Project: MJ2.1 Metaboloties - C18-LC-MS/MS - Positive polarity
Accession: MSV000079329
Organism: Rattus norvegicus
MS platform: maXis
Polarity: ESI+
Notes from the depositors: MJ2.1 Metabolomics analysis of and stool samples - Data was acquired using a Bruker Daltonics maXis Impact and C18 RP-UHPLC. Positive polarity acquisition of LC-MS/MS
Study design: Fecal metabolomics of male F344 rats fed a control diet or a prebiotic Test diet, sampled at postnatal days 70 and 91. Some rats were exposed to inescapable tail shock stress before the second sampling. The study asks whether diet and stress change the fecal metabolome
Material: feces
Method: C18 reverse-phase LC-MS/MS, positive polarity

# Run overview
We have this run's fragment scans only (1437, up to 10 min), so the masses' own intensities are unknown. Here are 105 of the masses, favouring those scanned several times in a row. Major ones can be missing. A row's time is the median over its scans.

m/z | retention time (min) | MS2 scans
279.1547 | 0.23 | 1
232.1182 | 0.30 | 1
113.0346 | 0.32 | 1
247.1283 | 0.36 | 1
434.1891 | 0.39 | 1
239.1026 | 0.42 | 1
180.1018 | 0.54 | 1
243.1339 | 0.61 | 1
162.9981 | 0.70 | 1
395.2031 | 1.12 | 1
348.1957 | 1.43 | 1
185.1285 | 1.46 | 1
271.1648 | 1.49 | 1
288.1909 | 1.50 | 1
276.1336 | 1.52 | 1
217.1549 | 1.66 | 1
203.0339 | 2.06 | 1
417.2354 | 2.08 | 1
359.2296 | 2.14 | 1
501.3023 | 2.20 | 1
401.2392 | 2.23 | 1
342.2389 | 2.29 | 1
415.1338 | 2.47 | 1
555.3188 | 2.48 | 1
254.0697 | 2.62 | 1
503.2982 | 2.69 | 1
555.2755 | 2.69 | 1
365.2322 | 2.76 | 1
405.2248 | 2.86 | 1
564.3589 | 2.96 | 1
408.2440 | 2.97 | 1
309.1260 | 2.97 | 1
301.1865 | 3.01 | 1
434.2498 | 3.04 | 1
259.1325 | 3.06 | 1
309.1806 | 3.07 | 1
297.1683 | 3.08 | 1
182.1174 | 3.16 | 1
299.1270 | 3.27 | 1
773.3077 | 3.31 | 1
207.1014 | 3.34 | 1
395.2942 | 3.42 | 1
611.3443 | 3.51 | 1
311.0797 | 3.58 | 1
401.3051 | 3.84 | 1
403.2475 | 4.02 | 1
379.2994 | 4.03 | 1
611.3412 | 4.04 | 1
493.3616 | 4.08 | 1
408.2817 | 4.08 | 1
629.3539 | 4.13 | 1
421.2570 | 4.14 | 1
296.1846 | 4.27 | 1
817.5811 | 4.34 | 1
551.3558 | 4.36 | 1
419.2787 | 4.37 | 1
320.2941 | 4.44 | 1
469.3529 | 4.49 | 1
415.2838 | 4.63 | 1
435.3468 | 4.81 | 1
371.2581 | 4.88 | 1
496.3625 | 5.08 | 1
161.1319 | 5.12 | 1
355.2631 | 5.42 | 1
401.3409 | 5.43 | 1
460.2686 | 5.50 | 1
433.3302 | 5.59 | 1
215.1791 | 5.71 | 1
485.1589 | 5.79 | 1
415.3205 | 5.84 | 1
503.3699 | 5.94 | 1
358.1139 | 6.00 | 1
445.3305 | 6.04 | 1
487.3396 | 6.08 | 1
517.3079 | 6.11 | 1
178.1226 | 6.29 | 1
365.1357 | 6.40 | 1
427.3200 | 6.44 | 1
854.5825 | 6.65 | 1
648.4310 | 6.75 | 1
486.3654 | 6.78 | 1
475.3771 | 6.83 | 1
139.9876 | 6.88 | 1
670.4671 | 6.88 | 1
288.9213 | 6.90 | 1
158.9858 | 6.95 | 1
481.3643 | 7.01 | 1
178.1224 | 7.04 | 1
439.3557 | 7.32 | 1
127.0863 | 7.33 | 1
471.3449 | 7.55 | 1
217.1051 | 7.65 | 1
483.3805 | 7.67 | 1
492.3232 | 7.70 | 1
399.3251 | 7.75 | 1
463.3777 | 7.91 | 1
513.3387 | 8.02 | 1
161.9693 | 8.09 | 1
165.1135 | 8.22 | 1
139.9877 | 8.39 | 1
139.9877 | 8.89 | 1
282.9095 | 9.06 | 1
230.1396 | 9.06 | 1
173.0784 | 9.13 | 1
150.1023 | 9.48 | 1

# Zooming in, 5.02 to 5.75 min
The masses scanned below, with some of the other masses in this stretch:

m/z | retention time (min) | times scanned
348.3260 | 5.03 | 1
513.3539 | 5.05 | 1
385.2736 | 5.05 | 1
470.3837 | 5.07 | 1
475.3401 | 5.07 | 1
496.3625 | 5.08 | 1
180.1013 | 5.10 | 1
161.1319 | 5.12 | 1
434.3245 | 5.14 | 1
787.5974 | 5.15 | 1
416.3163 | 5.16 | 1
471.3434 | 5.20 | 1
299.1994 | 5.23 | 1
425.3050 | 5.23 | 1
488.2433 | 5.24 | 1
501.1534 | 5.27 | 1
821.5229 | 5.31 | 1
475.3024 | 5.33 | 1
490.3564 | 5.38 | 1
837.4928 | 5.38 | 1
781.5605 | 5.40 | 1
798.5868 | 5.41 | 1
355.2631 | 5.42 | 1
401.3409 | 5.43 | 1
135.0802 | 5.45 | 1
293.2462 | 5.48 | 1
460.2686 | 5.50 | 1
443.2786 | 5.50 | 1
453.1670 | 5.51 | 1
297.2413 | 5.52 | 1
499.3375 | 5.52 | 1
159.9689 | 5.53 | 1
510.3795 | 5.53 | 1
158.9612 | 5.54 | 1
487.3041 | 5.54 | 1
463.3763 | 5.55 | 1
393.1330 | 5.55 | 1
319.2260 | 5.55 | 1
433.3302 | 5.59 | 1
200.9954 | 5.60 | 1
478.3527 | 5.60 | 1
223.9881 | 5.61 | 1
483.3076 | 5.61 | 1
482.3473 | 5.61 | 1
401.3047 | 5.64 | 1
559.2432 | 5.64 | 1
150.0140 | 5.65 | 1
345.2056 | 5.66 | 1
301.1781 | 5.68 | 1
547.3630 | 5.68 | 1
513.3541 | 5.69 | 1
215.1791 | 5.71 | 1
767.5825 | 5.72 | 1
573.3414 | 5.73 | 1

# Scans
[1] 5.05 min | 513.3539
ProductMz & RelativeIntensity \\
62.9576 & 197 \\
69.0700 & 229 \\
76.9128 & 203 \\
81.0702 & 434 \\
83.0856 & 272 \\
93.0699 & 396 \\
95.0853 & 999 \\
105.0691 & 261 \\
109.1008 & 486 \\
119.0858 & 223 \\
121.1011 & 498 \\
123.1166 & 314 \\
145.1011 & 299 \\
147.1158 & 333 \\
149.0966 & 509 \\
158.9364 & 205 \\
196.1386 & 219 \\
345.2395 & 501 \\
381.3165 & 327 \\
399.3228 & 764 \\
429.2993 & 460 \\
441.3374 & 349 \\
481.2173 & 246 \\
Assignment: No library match. Tentative formulas, best first: C30H50NaO5+ 0.26. Low-mass fragments fit 149.0966 C10H13O+, 145.1011 C11H13+, 123.1166 C9H15+, 121.1011 C9H13+, 119.0858 C9H11+, 109.1008 C8H13+, 95.0853 C7H11+, 93.0699 C7H9+, 83.0856 C6H11+, 81.0702 C6H9+, 69.0700 C5H9+.

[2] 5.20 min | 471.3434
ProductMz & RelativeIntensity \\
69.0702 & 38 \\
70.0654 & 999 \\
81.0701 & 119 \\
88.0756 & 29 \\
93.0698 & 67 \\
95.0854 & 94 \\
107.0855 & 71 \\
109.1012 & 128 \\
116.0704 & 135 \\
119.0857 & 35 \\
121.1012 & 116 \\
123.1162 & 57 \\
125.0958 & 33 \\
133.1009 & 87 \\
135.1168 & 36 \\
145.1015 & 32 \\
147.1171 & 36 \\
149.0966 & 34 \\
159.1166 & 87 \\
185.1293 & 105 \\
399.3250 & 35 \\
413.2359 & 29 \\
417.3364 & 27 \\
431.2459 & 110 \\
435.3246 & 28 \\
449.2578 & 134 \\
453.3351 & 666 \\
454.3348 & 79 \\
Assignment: Best ion formula, uncertain: C25H47N2O6+. (p = 0.86).
Peaks: m/z 70.0654 C4H8N+ | m/z 81.0701 C6H9+ | m/z 93.0698 C7H9+ | m/z 95.0854 C7H11+ | m/z 107.0855 C8H11+ | m/z 109.1012 C8H13+ | m/z 116.0704 C5H10NO2+ | m/z 121.1012 C9H13+ | m/z 123.1162 C9H15+ | m/z 133.1009 C10H13+ | m/z 159.1166 C12H15+ | m/z 185.1293 C9H17N2O2+

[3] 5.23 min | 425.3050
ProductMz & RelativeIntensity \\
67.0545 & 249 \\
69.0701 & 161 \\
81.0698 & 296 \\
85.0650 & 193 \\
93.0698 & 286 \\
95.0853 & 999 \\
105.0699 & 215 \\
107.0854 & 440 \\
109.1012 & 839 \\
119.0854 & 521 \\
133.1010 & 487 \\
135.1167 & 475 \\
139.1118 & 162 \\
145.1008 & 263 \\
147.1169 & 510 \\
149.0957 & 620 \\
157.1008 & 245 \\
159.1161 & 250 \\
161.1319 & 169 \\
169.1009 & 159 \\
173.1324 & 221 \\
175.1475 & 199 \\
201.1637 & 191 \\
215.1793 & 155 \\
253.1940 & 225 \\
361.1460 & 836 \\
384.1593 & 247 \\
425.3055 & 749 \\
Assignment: Best ion formula, uncertain: C28H41O3+. (p = 0.83).
Peaks: m/z 67.0545 C5H7+ | m/z 69.0701 C5H9+ | m/z 81.0698 C6H9+ | m/z 85.0650 C5H9O+ | m/z 93.0698 C7H9+ | m/z 95.0853 C7H11+ | m/z 105.0699 C8H9+ | m/z 107.0854 C8H11+ | m/z 109.1012 C8H13+ | m/z 119.0854 C9H11+ | m/z 133.1010 C10H13+ | m/z 135.1167 C10H15+ | m/z 139.1118 C9H15O+ | m/z 145.1008 C11H13+ | m/z 147.1169 C11H15+ | m/z 149.0957 C10H13O+ | m/z 157.1008 C12H13+ | m/z 159.1161 C12H15+ | m/z 161.1319 C12H17+ | m/z 169.1009 C13H13+ | m/z 173.1324 C13H17+ | m/z 175.1475 C13H19+ | m/z 201.1637 C15H21+ | m/z 215.1793 C16H23+ | m/z 253.1940 C19H25+ | m/z 425.3055 C28H41O3+ precursor

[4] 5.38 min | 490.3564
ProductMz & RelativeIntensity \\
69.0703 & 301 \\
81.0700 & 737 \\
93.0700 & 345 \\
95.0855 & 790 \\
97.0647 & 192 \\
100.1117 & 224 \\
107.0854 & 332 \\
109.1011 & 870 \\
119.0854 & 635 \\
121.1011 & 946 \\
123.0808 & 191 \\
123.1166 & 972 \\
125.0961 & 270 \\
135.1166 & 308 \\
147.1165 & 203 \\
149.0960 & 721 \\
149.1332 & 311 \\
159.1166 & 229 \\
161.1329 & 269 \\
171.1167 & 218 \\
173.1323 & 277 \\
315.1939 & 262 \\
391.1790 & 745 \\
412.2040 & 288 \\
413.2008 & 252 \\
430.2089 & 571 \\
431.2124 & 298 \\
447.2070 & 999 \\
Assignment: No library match. No formula scored well. Low-mass fragments fit 173.1323 C13H17+, 171.1167 C13H15+, 161.1329 C12H17+, 159.1166 C12H15+, 149.1332 C11H17+, 149.0960 C10H13O+, 147.1165 C11H15+, 135.1166 C10H15+, 125.0961 C8H13O+, 123.1166 C9H15+, 123.0808 C8H11O+, 121.1011 C9H13+, 119.0854 C9H11+, 109.1011 C8H13+, 107.0854 C8H11+, 100.1117 C6H14N+, 97.0647 C6H9O+, 95.0855 C7H11+, 93.0700 C7H9+, 81.0700 C6H9+, 69.0703 C5H9+.

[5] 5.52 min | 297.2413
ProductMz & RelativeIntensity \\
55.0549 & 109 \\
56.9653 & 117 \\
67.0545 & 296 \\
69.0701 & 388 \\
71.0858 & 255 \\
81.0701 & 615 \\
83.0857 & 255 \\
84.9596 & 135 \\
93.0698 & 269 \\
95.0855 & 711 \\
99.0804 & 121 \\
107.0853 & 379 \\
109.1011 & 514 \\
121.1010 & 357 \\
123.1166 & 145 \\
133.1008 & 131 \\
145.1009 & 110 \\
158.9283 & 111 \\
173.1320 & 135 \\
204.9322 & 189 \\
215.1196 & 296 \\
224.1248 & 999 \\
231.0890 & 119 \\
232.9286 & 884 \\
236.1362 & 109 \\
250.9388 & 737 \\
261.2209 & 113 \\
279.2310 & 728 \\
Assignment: Best ion formula, uncertain: C18H33O3+. (p = 0.74).
Peaks: m/z 55.0549 C4H7+ | m/z 67.0545 C5H7+ | m/z 69.0701 C5H9+ | m/z 71.0858 C5H11+ | m/z 81.0701 C6H9+ | m/z 83.0857 C6H11+ | m/z 93.0698 C7H9+ | m/z 95.0855 C7H11+ | m/z 99.0804 C6H11O+ | m/z 107.0853 C8H11+ | m/z 109.1011 C8H13+ | m/z 121.1010 C9H13+ | m/z 123.1166 C9H15+ | m/z 133.1008 C10H13+ | m/z 145.1009 C11H13+ | m/z 261.2209 C18H29O+ | m/z 279.2310 C18H31O2+

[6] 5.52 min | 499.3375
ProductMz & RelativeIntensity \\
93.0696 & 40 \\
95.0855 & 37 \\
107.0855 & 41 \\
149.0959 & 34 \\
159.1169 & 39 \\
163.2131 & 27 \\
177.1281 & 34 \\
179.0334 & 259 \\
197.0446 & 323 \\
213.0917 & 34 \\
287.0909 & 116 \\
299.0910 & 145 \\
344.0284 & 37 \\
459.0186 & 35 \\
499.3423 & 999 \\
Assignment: Best ion formula, uncertain: C29H48NaO5+. This ion alone may not settle the call. (p = 0.64).
Peaks: m/z 93.0696 C7H9+ | m/z 95.0855 C7H11+ | m/z 107.0855 C8H11+ | m/z 149.0959 C10H13O+ | m/z 159.1169 C12H15+ | m/z 177.1281 C12H17O+ | m/z 179.0334 C9H7O4+ | m/z 197.0446 C9H9O5+ | m/z 213.0917 C14H13O2+ | m/z 499.3423 C29H48NaO5+ precursor

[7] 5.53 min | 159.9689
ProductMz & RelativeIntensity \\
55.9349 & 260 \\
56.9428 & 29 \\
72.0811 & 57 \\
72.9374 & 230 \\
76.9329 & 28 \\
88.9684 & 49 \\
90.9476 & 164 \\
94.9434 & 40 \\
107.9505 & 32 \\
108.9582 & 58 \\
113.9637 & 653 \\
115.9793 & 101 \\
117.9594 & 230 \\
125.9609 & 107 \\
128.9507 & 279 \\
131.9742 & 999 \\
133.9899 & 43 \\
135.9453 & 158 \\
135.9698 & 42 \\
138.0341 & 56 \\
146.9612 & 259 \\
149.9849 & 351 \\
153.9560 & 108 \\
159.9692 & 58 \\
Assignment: Likely inorganic or metal-containing ion. (p = 0.80)

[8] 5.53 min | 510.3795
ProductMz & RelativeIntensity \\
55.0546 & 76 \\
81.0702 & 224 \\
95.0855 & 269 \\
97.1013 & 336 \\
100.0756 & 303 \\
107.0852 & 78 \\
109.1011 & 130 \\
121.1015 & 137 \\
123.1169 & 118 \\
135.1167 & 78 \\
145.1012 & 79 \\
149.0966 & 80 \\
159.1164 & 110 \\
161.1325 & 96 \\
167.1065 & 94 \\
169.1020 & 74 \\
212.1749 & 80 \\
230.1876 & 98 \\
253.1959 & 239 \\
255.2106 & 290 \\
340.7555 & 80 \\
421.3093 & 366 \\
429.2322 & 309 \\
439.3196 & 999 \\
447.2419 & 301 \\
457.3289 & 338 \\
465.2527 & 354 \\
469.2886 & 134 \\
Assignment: Best ion formula, uncertain: C29H52NO6+. A better scan would help confirm this. (p = 0.70).
Peaks: m/z 55.0546 C4H7+ | m/z 81.0702 C6H9+ | m/z 95.0855 C7H11+ | m/z 97.1013 C7H13+ | m/z 107.0852 C8H11+ | m/z 109.1011 C8H13+ | m/z 121.1015 C9H13+ | m/z 123.1169 C9H15+ | m/z 135.1167 C10H15+ | m/z 145.1012 C11H13+ | m/z 149.0966 C10H13O+ | m/z 159.1164 C12H15+ | m/z 161.1325 C12H17+ | m/z 167.1065 C10H15O2+ | m/z 169.1020 C13H13+ | m/z 253.1959 C19H25+ | m/z 255.2106 C19H27+ | m/z 421.3093 C29H41O2+ | m/z 439.3196 C29H43O3+

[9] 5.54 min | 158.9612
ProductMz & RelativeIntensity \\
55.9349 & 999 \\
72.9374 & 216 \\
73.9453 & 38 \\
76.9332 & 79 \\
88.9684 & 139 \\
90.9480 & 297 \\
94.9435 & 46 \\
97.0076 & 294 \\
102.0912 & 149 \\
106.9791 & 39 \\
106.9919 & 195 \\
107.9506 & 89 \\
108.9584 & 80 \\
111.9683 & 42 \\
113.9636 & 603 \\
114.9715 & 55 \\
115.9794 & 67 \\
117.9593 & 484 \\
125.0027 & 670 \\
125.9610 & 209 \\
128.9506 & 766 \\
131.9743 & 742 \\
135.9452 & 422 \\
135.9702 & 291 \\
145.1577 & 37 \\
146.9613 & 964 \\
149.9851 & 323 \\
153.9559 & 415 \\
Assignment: Likely inorganic or metal-containing ion. (p = 0.80)

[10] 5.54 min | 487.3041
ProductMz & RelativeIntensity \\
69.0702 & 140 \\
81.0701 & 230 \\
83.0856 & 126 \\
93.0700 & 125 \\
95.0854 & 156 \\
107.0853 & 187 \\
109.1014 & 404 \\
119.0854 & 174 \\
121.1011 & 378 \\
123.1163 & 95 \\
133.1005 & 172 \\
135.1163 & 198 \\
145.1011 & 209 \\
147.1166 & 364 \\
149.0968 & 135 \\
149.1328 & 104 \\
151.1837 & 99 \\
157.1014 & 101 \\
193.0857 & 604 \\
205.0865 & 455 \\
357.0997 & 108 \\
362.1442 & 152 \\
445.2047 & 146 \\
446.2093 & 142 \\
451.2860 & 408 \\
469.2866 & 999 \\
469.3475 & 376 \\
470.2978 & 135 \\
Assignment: Composition C29H43O6+; not identified further. (p = 0.99).
Candidates for C29H42O6 [M+H]+, with the chance of each: 0.12 Kendomycin, CC1=CC(C)CCC2OC(C3=C(O)C(=O)C(C)=C4OC(O)(C=C43)C(C)CC(C)C1)C(C)C(O)C2C | 0.88 something else
Peaks: m/z 69.0702 C5H9+ | m/z 81.0701 C6H9+ | m/z 83.0856 C6H11+ | m/z 93.0700 C7H9+ | m/z 95.0854 C7H11+ | m/z 107.0853 C8H11+ | m/z 109.1014 C8H13+ | m/z 119.0854 C9H11+ | m/z 121.1011 C9H13+ | m/z 123.1163 C9H15+ | m/z 133.1005 C10H13+ | m/z 135.1163 C10H15+ | m/z 145.1011 C11H13+ | m/z 147.1166 C11H15+ | m/z 149.0968 C10H13O+ | m/z 149.1328 C11H17+ | m/z 157.1014 C12H13+ | m/z 193.0857 C11H13O3+ | m/z 205.0865 C12H13O3+ | m/z 451.2860 C29H39O4+

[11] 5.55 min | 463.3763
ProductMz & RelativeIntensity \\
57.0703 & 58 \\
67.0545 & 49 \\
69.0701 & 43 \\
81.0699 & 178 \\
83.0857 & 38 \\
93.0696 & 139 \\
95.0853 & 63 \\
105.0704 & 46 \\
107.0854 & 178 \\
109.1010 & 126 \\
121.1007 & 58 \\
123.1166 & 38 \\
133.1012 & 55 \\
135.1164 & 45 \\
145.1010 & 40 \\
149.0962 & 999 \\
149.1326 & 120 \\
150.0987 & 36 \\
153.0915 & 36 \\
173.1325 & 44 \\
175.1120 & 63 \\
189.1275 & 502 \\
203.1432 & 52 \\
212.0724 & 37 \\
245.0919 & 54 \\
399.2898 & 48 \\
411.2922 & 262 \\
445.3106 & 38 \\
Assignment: Likely formula C29H50O4 ([M+H]+, ion C29H51O4+). (p = 0.83).
Peaks: m/z 57.0703 C4H9+ | m/z 67.0545 C5H7+ | m/z 69.0701 C5H9+ | m/z 81.0699 C6H9+ | m/z 93.0696 C7H9+ | m/z 95.0853 C7H11+ | m/z 105.0704 C8H9+ | m/z 107.0854 C8H11+ | m/z 109.1010 C8H13+ | m/z 121.1007 C9H13+ | m/z 133.1012 C10H13+ | m/z 135.1164 C10H15+ | m/z 149.0962 C10H13O+ | m/z 149.1326 C11H17+ | m/z 173.1325 C13H17+ | m/z 175.1120 C12H15O+ | m/z 189.1275 C13H17O+ | m/z 203.1432 C14H19O+

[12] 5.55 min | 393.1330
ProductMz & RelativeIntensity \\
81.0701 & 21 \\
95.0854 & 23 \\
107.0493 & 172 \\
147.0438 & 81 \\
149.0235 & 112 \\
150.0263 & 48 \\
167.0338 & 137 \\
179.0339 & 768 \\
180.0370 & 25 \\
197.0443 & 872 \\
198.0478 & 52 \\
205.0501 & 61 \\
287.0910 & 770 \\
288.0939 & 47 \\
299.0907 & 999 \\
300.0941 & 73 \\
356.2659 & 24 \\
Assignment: Likely formula C23H20O6 ([M+H]+, ion C23H21O6+). (p = 1.00). Class: Diarylheptanoids.
Candidates for C23H20O6 [M+H]+, with the chance of each: 0.17 COc1cc(O)c(Cc2ccccc2O)c(O)c1C(=O)C=Cc1ccc(O)cc1 | 0.14 methylphelligrin A, COc1cc2c(c(O)c1Cc1ccccc1O)C(=O)CC(c1ccc(O)cc1)O2 | 0.11 Methylphelligrin B, COc1cc(O)c2c(c1Cc1ccccc1O)OC(c1ccc(O)cc1)CC2=O | 0.10 COc1cc(O)c(Cc2ccccc2O)c2c1C(=O)CC(c1ccc(O)cc1)O2 (in silico) | 0.48 something else
Peaks: m/z 107.0493 C7H7O+ | m/z 147.0438 C9H7O2+ | m/z 149.0235 C8H5O3+ | m/z 167.0338 C8H7O4+ | m/z 179.0339 C9H7O4+ | m/z 197.0443 C9H9O5+ | m/z 205.0501 C11H9O4+ | m/z 287.0910 C16H15O5+ | m/z 299.0907 C17H15O5+

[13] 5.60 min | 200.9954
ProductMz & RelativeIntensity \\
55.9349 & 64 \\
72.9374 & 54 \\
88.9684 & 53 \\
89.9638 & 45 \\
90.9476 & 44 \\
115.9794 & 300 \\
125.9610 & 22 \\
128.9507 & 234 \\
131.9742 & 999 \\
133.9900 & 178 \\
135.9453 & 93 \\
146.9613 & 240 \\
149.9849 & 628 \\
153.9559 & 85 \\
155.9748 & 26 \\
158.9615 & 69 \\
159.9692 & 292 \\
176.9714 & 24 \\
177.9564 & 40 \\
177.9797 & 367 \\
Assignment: Likely inorganic or metal-containing ion. (p = 0.80)

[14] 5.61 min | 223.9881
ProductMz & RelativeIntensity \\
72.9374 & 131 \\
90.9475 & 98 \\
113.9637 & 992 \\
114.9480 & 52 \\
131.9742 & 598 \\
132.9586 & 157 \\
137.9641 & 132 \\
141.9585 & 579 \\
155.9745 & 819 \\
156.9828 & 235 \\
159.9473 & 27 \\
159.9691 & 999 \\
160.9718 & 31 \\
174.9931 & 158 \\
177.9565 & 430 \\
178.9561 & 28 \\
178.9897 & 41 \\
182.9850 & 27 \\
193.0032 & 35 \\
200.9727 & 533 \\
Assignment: Likely inorganic or metal-containing ion. (p = 0.80)

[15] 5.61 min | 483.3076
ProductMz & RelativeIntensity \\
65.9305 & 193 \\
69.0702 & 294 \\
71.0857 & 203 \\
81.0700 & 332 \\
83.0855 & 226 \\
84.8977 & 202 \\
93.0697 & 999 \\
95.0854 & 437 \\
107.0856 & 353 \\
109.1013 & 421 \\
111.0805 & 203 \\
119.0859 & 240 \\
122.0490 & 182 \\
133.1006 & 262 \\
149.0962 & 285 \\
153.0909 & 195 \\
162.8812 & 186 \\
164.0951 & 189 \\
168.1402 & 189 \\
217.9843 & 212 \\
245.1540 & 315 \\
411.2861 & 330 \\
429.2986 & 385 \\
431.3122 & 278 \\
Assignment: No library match. Tentative formulas, best first: C23H48O8P+ 0.46; C28H44NaO5+ 0.10. Low-mass fragments fit 149.0962 C10H13O+, 133.1006 C10H13+, 119.0859 C9H11+, 111.0805 C7H11O+, 109.1013 C8H13+, 107.0856 C8H11+, 95.0854 C7H11+, 93.0697 C7H9+, 83.0855 C6H11+, 81.0700 C6H9+, 71.0857 C5H11+, 69.0702 C5H9+.

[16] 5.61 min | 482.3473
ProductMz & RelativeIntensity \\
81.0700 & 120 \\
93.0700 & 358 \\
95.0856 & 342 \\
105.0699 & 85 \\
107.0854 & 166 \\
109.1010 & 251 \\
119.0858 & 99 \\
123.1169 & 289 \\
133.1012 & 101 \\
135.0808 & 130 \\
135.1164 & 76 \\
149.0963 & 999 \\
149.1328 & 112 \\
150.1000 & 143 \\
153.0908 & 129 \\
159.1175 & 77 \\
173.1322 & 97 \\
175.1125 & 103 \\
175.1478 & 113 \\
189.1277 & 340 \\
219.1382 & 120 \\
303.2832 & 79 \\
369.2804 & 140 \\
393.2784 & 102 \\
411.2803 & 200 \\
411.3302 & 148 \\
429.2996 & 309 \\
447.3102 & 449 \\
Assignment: Best ion formula, uncertain: C27H48NO6+. A better scan would help confirm this. (p = 0.75).
Peaks: m/z 81.0700 C6H9+ | m/z 93.0700 C7H9+ | m/z 95.0856 C7H11+ | m/z 105.0699 C8H9+ | m/z 107.0854 C8H11+ | m/z 109.1010 C8H13+ | m/z 119.0858 C9H11+ | m/z 123.1169 C9H15+ | m/z 133.1012 C10H13+ | m/z 135.0808 C9H11O+ | m/z 135.1164 C10H15+ | m/z 149.0963 C10H13O+ | m/z 149.1328 C11H17+ | m/z 153.0908 C9H13O2+ | m/z 159.1175 C12H15+ | m/z 173.1322 C13H17+ | m/z 175.1125 C12H15O+ | m/z 175.1478 C13H19+ | m/z 189.1277 C13H17O+ | m/z 219.1382 C14H19O2+ | m/z 369.2804 C25H37O2+ | m/z 393.2784 C27H37O2+ | m/z 429.2996 C27H41O4+ | m/z 447.3102 C27H43O5+

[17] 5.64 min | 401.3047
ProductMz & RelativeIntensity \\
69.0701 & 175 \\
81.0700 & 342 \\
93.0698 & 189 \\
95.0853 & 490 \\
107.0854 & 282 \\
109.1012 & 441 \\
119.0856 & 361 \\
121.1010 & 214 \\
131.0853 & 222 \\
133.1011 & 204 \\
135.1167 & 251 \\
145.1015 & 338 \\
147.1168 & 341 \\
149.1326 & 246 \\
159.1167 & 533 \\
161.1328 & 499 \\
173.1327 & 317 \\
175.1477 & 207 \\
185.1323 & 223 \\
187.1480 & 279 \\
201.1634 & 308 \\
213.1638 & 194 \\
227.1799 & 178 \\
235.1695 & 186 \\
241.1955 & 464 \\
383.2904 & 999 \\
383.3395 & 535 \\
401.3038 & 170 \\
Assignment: Composition C26H41O3+; not identified further. (p = 1.00).
Candidates, with the chance of each: 0.11 Inecalcitol, CC(CC#CC(C)(C)O)C1CCC2C(=CC=C3CC(O)CC(O)C3)CCCC21C as [M+H]+ | 0.06 Dihomoavicholic acid, CC(CCCCC(=O)O)C1C(O)CC2C3C(O)CC4CC(O)CCC4(C)C3CCC21C as [M+H-2H2O]+ | 0.05 CC(CCCCC(=O)O)C1CCC2C3C(O)C(O)C4CC(O)CCC4(C)C3CCC12C as [M+H-2H2O]+ | 0.78 something else
Peaks: m/z 69.0701 C5H9+ | m/z 81.0700 C6H9+ | m/z 93.0698 C7H9+ | m/z 95.0853 C7H11+ | m/z 107.0854 C8H11+ | m/z 109.1012 C8H13+ | m/z 119.0856 C9H11+ | m/z 121.1010 C9H13+ | m/z 131.0853 C10H11+ | m/z 133.1011 C10H13+ | m/z 135.1167 C10H15+ | m/z 145.1015 C11H13+ | m/z 147.1168 C11H15+ | m/z 149.1326 C11H17+ | m/z 159.1167 C12H15+ | m/z 161.1328 C12H17+ | m/z 173.1327 C13H17+ | m/z 175.1477 C13H19+ | m/z 185.1323 C14H17+ | m/z 187.1480 C14H19+ | m/z 201.1634 C15H21+ | m/z 213.1638 C16H21+ | m/z 227.1799 C17H23+ | m/z 235.1695 C15H23O2+ | m/z 241.1955 C18H25+ | m/z 401.3038 C26H41O3+ precursor

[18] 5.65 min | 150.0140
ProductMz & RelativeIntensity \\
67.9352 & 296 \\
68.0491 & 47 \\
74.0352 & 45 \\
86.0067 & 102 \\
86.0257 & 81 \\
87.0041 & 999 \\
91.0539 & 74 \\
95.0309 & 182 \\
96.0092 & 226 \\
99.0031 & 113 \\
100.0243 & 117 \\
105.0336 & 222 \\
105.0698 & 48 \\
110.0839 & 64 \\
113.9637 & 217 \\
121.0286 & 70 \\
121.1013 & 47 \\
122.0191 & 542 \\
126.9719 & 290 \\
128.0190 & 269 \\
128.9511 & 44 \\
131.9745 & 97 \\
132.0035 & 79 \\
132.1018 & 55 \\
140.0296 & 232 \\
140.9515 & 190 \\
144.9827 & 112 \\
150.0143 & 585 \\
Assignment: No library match. No formula scored well. Precursor loses CO to 122.0191.

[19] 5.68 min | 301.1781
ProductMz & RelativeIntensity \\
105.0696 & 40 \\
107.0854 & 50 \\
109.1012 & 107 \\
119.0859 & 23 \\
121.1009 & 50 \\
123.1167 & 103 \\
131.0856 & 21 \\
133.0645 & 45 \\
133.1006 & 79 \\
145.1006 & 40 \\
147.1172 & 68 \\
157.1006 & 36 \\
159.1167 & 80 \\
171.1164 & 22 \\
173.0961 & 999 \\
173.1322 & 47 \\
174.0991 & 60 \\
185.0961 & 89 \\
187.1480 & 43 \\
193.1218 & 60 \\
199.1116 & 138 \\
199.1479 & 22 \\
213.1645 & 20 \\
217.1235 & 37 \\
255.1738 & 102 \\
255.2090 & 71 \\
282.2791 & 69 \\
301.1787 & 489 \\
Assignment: [M+H]+ of C19H24O3; a weak lead is Angustanoic acid G, CC(=O)c1ccc2c(c1)CCC1C(C)(C(=O)O)CCCC21C or something close to it. (p = 0.51). Class: Prenol lipids.
Candidates for C19H24O3 [M+H]+, with the chance of each: 0.39 Angustanoic acid G, CC(=O)c1ccc2c(c1)CCC1C(C)(C(=O)O)CCCC21C | 0.06 COC(=O)C1(C)CCCC2(C)c3cc(C)ccc3C(=O)CC12 | 0.55 something else
Peaks: m/z 107.0854 C8H11+ | m/z 109.1012 C8H13+ | m/z 121.1009 C9H13+ | m/z 123.1167 C9H15+ | m/z 133.0645 C9H9O+ | m/z 133.1006 C10H13+ | m/z 147.1172 C11H15+ | m/z 159.1167 C12H15+ | m/z 173.0961 C12H13O+ | m/z 173.1322 C13H17+ | m/z 185.0961 C13H13O+ | m/z 187.1480 C14H19+ | m/z 193.1218 C12H17O2+ | m/z 199.1116 C14H15O+ | m/z 255.1738 C18H23O+ | m/z 301.1787 C19H25O3+ precursor

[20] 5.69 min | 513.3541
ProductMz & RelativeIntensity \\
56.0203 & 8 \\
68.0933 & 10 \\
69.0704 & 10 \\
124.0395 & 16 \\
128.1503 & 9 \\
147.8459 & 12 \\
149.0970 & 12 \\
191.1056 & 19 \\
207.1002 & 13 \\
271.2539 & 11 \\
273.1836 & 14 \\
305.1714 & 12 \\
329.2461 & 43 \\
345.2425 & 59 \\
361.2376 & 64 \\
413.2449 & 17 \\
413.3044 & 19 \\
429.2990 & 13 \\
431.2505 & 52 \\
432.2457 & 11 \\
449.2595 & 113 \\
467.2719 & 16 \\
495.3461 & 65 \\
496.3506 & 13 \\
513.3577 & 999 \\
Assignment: Likely formula C30H50O5 ([M+Na]+, ion C30H50NaO5+). (p = 0.87).
Peaks: m/z 69.0704 C5H9+ | m/z 149.0970 C10H13O+ | m/z 305.1714 C16H26NaO4+ | m/z 345.2425 C22H33O3+ | m/z 361.2376 C22H33O4+ | m/z 495.3461 C30H48NaO4+ | m/z 513.3577 C30H50NaO5+ precursor

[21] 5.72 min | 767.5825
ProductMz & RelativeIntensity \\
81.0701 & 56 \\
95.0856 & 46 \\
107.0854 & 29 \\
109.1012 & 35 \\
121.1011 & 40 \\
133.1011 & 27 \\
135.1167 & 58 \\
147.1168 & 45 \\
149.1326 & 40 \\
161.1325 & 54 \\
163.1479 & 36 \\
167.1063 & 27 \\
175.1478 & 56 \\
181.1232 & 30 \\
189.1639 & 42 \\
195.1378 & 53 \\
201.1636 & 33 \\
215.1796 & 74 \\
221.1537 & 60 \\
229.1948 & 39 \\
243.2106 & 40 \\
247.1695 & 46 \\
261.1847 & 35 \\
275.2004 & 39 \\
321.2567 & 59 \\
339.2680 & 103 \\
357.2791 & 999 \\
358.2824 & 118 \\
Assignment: [M+H]+ of C48H78O7; a weak lead is CC(CCC(=O)OC1CCC2(C)C(CCC3C2CC(O)C2(C)C(C(C)CCC(=O)O)CCC32)C1)C1CCC2C3CCC4CC(O)CCC4(C)C3CC(O)C12C or something close to it. (p = 0.51).
Peaks: m/z 81.0701 C6H9+ | m/z 95.0856 C7H11+ | m/z 121.1011 C9H13+ | m/z 135.1167 C10H15+ | m/z 147.1168 C11H15+ | m/z 149.1326 C11H17+ | m/z 161.1325 C12H17+ | m/z 175.1478 C13H19+ | m/z 189.1639 C14H21+ | m/z 195.1378 C12H19O2+ | m/z 215.1796 C16H23+ | m/z 221.1537 C14H21O2+ | m/z 243.2106 C18H27+ | m/z 247.1695 C16H23O2+ | m/z 321.2567 C24H33+ | m/z 339.2680 C24H35O+ | m/z 357.2791 C24H37O2+

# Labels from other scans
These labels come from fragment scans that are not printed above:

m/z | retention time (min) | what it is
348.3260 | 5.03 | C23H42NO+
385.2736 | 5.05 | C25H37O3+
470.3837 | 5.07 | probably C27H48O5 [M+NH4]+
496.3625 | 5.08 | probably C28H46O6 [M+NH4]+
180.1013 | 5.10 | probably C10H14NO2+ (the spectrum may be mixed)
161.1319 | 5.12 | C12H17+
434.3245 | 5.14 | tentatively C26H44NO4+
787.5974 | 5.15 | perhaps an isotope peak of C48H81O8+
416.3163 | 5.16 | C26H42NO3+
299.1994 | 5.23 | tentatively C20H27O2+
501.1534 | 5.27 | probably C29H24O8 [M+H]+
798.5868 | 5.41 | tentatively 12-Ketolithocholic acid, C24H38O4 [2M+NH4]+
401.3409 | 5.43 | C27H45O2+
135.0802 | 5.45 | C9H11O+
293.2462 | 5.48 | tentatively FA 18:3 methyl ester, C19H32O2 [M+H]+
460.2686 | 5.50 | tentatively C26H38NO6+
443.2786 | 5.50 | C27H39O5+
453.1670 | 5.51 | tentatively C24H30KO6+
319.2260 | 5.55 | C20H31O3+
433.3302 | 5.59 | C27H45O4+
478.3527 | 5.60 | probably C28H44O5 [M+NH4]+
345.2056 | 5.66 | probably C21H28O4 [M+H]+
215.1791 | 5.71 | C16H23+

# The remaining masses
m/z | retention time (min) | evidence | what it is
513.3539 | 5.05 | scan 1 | no label
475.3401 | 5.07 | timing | probably [M+Na]+ of the molecule that gives 470.3837 (C27H48O5)
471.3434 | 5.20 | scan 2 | tentatively C25H47N2O6+
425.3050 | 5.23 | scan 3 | tentatively C28H41O3+
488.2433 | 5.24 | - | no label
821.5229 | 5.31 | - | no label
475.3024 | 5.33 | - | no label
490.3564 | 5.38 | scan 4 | no label
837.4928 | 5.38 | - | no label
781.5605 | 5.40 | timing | probably [2M+H]+ of the molecule that gives 798.5868 (tentatively 12-Ketolithocholic acid)
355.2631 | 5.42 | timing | probably [M+H-2H2O]+ of the molecule that gives 798.5868 (tentatively 12-Ketolithocholic acid)
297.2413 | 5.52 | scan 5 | tentatively C18H33O3+
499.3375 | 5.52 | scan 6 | tentatively C29H48NaO5+
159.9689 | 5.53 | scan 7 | probably an inorganic or metal-containing ion
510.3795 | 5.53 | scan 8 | tentatively C29H52NO6+
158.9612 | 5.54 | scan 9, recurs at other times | probably an inorganic or metal-containing ion (perhaps background, or a peak's tail)
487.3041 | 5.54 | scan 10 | C29H43O6+
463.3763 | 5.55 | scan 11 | probably C29H50O4 [M+H]+
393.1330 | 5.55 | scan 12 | probably C23H20O6 [M+H]+
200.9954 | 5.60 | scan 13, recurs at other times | probably an inorganic or metal-containing ion (perhaps background, or a peak's tail)
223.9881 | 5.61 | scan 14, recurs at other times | probably an inorganic or metal-containing ion (perhaps background, or a peak's tail)
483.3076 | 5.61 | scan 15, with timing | probably [M+Na]+ of the molecule that gives 478.3527 (C28H44O5)
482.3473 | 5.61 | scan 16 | tentatively C27H48NO6+
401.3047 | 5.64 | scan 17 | C26H41O3+
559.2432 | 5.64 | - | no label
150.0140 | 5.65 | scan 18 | no label
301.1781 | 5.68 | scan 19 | tentatively Angustanoic acid G or an isomer, C19H24O3 [M+H]+
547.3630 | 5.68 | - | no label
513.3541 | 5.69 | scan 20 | probably C30H50O5 [M+Na]+
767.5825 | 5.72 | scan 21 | tentatively CC(CCC(=O)OC1CCC2(C)C(CCC3C2CC(O)C2(C)C(C(C)CCC(=O)O)CCC32)C1)C1CCC2C3CCC4CC(O)CCC4(C)C3CC(O)C12C or an isomer, C48H78O7 [M+H]+
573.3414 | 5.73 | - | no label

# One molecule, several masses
- At 5.07 min, 2 masses probably come from one molecule, C27H48O5: 470.3837 [M+NH4]+ and 475.3401 [M+Na]+.
- At 5.41 min, 3 masses probably come from one molecule, tentatively 12-Ketolithocholic acid (C24H38O4): 798.5868 [2M+NH4]+, 355.2631 [M+H-2H2O]+ and 781.5605 [2M+H]+.
- At 5.60 min, 2 masses probably come from one molecule, C28H44O5: 478.3527 [M+NH4]+ and 483.3076 [M+Na]+.